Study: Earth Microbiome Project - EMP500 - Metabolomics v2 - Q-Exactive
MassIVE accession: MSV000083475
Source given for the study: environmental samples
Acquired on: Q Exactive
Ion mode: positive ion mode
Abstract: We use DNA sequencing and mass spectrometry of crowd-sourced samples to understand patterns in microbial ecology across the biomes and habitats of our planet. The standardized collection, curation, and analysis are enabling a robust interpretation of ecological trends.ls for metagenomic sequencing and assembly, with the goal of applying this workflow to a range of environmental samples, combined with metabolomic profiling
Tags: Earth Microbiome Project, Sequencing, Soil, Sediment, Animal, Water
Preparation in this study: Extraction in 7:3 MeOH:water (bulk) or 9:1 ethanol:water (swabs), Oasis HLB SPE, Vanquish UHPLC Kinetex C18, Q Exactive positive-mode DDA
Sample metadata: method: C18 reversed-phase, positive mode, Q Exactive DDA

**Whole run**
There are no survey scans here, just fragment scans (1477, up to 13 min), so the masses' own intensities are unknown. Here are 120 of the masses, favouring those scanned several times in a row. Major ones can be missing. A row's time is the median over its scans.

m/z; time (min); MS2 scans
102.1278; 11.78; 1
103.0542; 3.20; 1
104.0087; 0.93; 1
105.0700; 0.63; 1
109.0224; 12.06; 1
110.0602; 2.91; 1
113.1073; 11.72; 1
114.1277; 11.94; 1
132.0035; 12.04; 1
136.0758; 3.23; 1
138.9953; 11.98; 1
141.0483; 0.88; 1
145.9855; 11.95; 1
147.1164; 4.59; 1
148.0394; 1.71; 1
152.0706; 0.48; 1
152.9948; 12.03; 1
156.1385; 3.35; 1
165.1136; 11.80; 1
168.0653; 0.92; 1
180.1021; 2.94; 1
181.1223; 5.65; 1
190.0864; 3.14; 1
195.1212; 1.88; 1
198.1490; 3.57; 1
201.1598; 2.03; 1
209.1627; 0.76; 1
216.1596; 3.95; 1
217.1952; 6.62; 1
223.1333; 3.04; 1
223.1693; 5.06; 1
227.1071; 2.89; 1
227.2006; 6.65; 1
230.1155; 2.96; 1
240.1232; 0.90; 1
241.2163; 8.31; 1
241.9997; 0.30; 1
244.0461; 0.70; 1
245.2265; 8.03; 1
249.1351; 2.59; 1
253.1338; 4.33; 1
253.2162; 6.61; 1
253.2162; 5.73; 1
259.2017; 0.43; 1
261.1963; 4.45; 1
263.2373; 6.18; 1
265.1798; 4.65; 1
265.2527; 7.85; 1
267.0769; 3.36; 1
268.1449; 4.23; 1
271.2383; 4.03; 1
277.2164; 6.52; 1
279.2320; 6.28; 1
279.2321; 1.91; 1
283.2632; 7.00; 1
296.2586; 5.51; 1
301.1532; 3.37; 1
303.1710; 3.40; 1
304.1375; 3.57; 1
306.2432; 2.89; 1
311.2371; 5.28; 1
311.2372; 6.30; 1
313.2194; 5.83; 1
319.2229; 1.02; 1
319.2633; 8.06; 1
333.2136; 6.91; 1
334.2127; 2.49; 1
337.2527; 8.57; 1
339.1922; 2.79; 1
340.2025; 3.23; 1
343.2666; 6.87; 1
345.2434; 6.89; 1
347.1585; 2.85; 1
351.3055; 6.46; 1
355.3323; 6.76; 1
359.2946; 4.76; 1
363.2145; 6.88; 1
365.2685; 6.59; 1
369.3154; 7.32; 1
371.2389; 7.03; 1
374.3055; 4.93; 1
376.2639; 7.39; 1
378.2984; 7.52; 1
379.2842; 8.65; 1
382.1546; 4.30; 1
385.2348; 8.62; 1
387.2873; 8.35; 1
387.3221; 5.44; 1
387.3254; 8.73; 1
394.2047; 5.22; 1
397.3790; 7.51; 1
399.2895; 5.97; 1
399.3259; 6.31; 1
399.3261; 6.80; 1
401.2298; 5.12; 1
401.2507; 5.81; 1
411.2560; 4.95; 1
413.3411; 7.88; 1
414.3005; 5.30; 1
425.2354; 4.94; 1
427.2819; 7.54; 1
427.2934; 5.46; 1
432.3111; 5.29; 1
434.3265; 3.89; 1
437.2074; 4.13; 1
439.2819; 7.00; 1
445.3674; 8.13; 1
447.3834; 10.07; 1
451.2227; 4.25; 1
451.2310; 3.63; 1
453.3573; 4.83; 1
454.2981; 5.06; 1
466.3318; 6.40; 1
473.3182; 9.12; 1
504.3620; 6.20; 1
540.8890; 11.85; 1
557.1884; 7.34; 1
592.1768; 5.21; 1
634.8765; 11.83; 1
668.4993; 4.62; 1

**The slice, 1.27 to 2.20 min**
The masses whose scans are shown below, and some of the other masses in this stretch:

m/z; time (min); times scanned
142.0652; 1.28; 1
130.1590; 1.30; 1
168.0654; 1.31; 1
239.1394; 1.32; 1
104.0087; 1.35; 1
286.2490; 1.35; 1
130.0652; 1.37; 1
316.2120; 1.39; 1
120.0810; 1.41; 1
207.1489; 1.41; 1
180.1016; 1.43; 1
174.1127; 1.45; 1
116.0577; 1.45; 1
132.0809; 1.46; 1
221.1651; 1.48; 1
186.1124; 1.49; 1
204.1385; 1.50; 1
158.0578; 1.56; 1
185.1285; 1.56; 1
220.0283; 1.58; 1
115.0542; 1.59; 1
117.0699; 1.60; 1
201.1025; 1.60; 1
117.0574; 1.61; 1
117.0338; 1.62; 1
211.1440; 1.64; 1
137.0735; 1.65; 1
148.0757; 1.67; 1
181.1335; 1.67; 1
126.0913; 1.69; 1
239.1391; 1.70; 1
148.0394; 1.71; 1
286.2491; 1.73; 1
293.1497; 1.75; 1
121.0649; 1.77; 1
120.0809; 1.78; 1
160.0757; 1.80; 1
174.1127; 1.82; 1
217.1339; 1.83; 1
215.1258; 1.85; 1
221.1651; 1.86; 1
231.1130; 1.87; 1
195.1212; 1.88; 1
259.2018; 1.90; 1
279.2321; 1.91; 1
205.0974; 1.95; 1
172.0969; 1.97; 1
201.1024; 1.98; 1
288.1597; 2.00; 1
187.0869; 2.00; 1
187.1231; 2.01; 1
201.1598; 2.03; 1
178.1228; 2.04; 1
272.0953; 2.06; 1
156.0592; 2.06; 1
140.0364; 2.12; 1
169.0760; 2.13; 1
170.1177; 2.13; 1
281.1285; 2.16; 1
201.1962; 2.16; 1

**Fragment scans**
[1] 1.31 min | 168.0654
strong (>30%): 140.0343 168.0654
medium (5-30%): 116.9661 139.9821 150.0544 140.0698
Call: Assigned ions: 150.0544 C8H8NO2+, 140.0698 C7H10NO2+, 140.0343 C6H6NO3+. Composition C8H10NO3+; not identified further. (p = 1.00)

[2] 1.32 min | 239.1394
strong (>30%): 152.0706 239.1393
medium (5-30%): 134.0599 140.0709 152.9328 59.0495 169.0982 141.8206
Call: Assigned ions: 152.0706 C8H10NO2+, 140.0709 C7H10NO2+, 134.0599 C8H8NO+, 59.0495 C3H7O+. Ion C12H19N2O3+, likely [M+H]+ of C12H18N2O3; structure open. (p = 0.97).
Candidates for C12H18N2O3 [M+H]+, with the chance of each: CCCC(=O)NCc1c(CO)cnc(C)c1O (in silico): 0.07; Cc1ncc(CO)c(CNC(=O)C(C)C)c1O: 0.05; something else: 0.88

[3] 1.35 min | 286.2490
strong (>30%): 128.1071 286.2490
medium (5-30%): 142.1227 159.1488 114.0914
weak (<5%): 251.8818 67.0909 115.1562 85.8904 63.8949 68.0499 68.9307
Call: Fragments: 159.1488 C8H19N2O+, 142.1227 C8H16NO+, 128.1071 C7H14NO+, 114.0914 C6H12NO+. Ion C15H32N3O2+, likely [M+H]+ of C15H31N3O2; structure open. (p = 0.97)

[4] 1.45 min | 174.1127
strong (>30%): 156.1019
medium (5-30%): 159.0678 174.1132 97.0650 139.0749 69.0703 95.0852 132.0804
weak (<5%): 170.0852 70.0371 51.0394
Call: Peaks explained: 156.1019 C8H14NO2+, 97.0650 C6H9O+. Ion C8H16NO3+, likely [M+H]+ of C8H15NO3; structure open. (p = 0.97).
Candidates for C8H15NO3 [M+H]+, with the chance of each: swainsonine, OC1CN2CCCC(O)C2C1O: 0.47; something else: 0.53

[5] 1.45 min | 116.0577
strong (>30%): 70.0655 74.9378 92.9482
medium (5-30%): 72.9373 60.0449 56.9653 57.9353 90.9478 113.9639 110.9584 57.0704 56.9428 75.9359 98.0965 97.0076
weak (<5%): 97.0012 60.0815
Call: Low-mass fragments fit 70.0655 C4H8N+, 60.0449 C2H6NO+.

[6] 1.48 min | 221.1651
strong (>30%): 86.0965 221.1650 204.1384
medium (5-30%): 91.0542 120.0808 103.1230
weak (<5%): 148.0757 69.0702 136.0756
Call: Fragment formulas: 204.1384 C13H18NO+, 91.0542 C7H7+, 86.0965 C5H12N+. Ion C13H21N2O+, likely [M+H]+ of C13H20N2O; structure open. (p = 0.99). Likely class: Benzene and substituted derivatives.
Candidates for C13H20N2O [M+H]+, with the chance of each: N-(5-aminopentyl)-2-phenylacetamide, NCCCCCNC(=O)Cc1ccccc1 (in silico): 0.23; something else: 0.77

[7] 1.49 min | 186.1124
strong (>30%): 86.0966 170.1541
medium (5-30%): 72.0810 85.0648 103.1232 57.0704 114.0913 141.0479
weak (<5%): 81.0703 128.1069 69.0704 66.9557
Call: Fragments: 86.0966 C5H12N+, 85.0648 C5H9O+, 72.0810 C4H10N+, 57.0704 C4H9+. Composition C9H16NO3+; not identified further. (p = 0.99)

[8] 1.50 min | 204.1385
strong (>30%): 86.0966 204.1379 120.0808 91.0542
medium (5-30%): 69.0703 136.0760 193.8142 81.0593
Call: Comes out with scan 6, and the two masses fit one molecule, C13H20N2O, as [M+H]+ there and [M+H-NH3]+ here. That would make the ion C13H18NO+.

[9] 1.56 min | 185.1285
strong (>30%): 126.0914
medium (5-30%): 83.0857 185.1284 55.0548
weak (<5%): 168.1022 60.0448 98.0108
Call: Fragment formulas: 126.0914 C7H12NO+, 83.0857 C6H11+, 55.0548 C4H7+. Composition C9H17N2O2+; not identified further. (p = 0.94)

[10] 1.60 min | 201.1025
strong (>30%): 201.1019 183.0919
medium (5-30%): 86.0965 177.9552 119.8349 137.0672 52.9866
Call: Composition C12H13N2O+; not identified further. (p = 0.98)

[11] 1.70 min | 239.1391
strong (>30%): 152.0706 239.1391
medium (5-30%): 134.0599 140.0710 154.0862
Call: Peaks explained: 152.0706 C8H10NO2+, 134.0599 C8H8NO+. Ion C12H19N2O3+, likely [M+H]+ of C12H18N2O3; structure open. (p = 0.93)

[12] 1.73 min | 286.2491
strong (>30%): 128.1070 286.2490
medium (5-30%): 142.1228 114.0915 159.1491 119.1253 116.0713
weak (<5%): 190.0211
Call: Fragments: 159.1491 C8H19N2O+, 142.1228 C8H16NO+, 128.1070 C7H14NO+, 114.0915 C6H12NO+. Ion C15H32N3O2+, likely [M+H]+ of C15H31N3O2; structure open. (p = 0.98)

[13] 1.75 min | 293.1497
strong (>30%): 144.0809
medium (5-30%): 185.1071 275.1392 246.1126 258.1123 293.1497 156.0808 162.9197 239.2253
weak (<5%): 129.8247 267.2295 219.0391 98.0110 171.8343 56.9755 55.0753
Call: Assigned product ions: 275.1392 C15H19N2O3+, 246.1126 C14H16NO3+, 185.1071 C12H13N2+, 144.0809 C10H10N+. Ion C15H21N2O4+, likely [M+H]+ of C15H20N2O4; structure open. (p = 0.79).
Candidates for C15H20N2O4 [M+H]+, with the chance of each: 2-[2-(1H-indol-3-yl)ethylamino]oxane-3,4,5-triol, OC1COC(NCCc2c[nH]c3ccccc23)C(O)C1O: 0.08; OCC(O)C(O)C(O)C1NCCc2c1[nH]c1ccccc21 (in silico): 0.08; something else: 0.84

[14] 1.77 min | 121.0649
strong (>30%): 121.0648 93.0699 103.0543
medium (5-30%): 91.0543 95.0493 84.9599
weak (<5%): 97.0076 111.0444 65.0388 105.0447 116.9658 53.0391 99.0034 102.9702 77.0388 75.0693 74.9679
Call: Assigned product ions: 103.0543 C8H7+, 93.0699 C7H9+, 91.0543 C7H7+. Composition C8H9O+; not identified further. (p = 1.00)

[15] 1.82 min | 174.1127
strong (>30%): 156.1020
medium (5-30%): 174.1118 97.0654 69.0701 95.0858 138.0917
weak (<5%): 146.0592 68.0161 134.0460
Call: Assigned ions: 156.1020 C8H14NO2+, 138.0917 C8H12NO+, 97.0654 C6H9O+, 95.0858 C7H11+, 69.0701 C5H9+. Ion C8H16NO3+, likely [M+H]+ of C8H15NO3; structure open. (p = 0.94)

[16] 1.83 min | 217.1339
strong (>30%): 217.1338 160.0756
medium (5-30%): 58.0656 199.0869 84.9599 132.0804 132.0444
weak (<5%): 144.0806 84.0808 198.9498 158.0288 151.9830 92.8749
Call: Fragment formulas: 160.0756 C10H10NO+, 132.0804 C9H10N+, 58.0656 C3H8N+. Composition C13H17N2O+; not identified further. (p = 1.00) Likely class: Indoles and derivatives.

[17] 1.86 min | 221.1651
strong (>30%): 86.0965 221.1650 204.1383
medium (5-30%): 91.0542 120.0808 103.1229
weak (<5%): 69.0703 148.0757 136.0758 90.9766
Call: Assigned ions: 204.1383 C13H18NO+, 120.0808 C8H10N+, 103.1229 C5H15N2+, 91.0542 C7H7+, 86.0965 C5H12N+. Ion C13H21N2O+, likely [M+H]+ of C13H20N2O; structure open. (p = 0.99).
Candidates for C13H20N2O [M+H]+, with the chance of each: N-(5-aminopentyl)-2-phenylacetamide, NCCCCCNC(=O)Cc1ccccc1 (in silico): 0.23; something else: 0.77

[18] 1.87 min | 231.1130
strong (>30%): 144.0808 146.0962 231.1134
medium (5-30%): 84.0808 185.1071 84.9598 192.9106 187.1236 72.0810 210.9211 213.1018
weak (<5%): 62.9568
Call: Fragments: 146.0962 C10H12N+, 144.0808 C10H10N+, 84.0808 C5H10N+. Ion C13H15N2O2+, likely [M+H]+ of C13H14N2O2; structure open. (p = 0.92)

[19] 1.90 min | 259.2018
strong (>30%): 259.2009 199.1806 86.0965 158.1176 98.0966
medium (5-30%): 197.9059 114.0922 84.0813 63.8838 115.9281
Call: Precursor loses C2H4O2 to 199.1806. Assigned product ions: 199.1806 C11H23N2O+, 158.1176 C8H16NO2+, 86.0965 C5H12N+. Ion C13H27N2O3+, likely [M+H]+ of C13H26N2O3; structure open. (p = 0.84)

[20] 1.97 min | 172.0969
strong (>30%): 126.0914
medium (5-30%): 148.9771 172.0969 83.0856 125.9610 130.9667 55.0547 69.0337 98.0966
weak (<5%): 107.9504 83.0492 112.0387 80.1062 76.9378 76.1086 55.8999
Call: Assigned product ions: 126.0914 C7H12NO+, 83.0856 C6H11+, 69.0337 C4H5O+, 55.0547 C4H7+. Ion C8H14NO3+, likely [M+H]+ of C8H13NO3; structure open. (p = 0.96)

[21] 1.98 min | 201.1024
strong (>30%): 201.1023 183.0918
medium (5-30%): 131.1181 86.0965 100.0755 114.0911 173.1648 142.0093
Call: Precursor loses H2O to 183.0918. Ion C12H13N2O+, likely [M+H]+ of C12H12N2O; structure open.

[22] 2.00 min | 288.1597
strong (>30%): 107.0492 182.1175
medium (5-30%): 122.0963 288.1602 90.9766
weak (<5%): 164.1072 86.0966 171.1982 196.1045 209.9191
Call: Ion C17H22NO3+, likely [M+H]+ of C17H21NO3; structure open. (p = 0.84)

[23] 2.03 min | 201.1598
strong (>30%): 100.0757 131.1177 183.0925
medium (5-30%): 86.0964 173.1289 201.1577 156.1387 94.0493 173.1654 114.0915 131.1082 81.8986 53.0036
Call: Precursor loses C2H4 to 173.1289, CH3NO to 156.1387. Assigned ions: 131.1177 C6H15N2O+, 100.0757 C5H10NO+. Ion C10H21N2O2+, likely [M+H]+ of C10H20N2O2; structure open. (p = 0.83)

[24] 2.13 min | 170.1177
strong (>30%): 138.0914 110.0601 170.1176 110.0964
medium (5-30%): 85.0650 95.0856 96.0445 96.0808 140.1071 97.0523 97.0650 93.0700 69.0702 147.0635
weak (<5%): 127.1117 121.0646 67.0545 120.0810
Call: Assigned ions: 138.0914 C8H12NO+, 110.0964 C7H12N+, 110.0601 C6H8NO+, 96.0445 C5H6NO+, 95.0856 C7H11+, 85.0650 C5H9O+. Composition C9H16NO2+; not identified further. (p = 1.00)

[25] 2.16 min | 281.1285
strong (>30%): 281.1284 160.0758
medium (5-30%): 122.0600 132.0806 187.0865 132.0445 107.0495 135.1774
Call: Assigned ions: 187.0865 C11H11N2O+, 160.0758 C10H10NO+, 132.0806 C9H10N+, 122.0600 C7H8NO+. Ion C17H17N2O2+, likely [M+H]+ of C17H16N2O2; structure open. (p = 0.94).
Candidates for C17H16N2O2 [M+H]+, with the chance of each: 2'-(4-hydroxyphenyl)spiro[1H-indole-3,3'-pyrrolidine]-2-one, O=C1Nc2ccccc2C12CCNC2c1ccc(O)cc1: 0.21; C=CC(N=Cc1ccccc1O)N=Cc1ccccc1O: 0.12; Oc1ccccc1C=NC1CC1N=Cc1ccccc1O: 0.05; something else: 0.62

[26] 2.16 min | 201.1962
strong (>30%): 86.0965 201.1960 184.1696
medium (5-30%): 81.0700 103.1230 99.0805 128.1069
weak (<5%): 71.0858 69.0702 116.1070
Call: Assigned product ions: 184.1696 C11H22NO+, 86.0965 C5H12N+. [M+H]+ of C11H24N2O; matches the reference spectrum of CCCCCC(=O)NCCCCCN.

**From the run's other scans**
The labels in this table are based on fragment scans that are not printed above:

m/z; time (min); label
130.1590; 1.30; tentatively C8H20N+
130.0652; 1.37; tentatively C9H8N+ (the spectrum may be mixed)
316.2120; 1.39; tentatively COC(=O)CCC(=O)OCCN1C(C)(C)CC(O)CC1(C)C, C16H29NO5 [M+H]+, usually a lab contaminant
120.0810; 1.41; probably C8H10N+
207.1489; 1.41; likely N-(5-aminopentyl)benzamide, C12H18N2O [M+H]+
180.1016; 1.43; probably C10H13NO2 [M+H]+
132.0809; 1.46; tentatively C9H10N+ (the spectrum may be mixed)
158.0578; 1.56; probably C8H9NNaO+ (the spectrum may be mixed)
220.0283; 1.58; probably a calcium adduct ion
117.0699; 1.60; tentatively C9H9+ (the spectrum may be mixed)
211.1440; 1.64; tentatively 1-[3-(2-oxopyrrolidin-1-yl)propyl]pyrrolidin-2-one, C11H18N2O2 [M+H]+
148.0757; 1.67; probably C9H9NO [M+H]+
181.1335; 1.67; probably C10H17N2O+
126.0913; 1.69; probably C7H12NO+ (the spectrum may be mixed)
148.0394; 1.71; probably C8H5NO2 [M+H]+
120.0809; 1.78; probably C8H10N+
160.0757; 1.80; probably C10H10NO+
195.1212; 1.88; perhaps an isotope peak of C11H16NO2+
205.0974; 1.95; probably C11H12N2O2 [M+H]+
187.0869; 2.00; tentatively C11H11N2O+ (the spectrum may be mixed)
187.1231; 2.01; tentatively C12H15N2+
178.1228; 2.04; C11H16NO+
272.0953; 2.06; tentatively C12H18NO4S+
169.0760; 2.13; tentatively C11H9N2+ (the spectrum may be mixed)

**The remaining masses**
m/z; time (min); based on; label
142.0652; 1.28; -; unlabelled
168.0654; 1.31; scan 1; C8H10NO3+
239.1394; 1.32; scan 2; probably C12H18N2O3 [M+H]+
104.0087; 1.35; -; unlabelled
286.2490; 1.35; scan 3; probably C15H31N3O2 [M+H]+
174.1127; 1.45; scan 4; probably C8H15NO3 [M+H]+
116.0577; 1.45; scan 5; unlabelled
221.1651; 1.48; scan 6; probably C13H20N2O [M+H]+
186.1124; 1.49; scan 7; C9H16NO3+
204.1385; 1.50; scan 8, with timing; probably [M+H-NH3]+ of the molecule that gives 221.1651 (C13H20N2O)
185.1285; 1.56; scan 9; C9H17N2O2+
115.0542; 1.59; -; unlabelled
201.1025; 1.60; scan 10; C12H13N2O+
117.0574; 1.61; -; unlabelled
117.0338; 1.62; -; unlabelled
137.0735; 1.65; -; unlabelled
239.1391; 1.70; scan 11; probably C12H18N2O3 [M+H]+
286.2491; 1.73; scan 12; probably C15H31N3O2 [M+H]+
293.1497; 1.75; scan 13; probably C15H20N2O4 [M+H]+
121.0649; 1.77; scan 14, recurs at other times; C8H9O+ (perhaps background, or a peak's tail)
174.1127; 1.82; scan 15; probably C8H15NO3 [M+H]+
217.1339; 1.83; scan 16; C13H17N2O+
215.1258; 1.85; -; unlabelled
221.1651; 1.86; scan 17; probably C13H20N2O [M+H]+
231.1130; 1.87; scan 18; probably C13H14N2O2 [M+H]+
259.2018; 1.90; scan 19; probably C13H26N2O3 [M+H]+
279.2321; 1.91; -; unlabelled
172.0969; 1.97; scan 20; probably C8H13NO3 [M+H]+
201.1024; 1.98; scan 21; probably C12H12N2O [M+H]+
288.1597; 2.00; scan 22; probably C17H21NO3 [M+H]+
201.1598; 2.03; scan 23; probably C10H20N2O2 [M+H]+
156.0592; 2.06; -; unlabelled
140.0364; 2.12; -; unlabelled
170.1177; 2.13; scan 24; C9H16NO2+
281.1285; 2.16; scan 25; probably C17H16N2O2 [M+H]+
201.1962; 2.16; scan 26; putatively CCCCCC(=O)NCCCCCN, C11H24N2O [M+H]+

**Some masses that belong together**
- At 1.48 min, 2 masses probably come from one molecule, C13H20N2O: 221.1651 [M+H]+ and 204.1385 [M+H-NH3]+.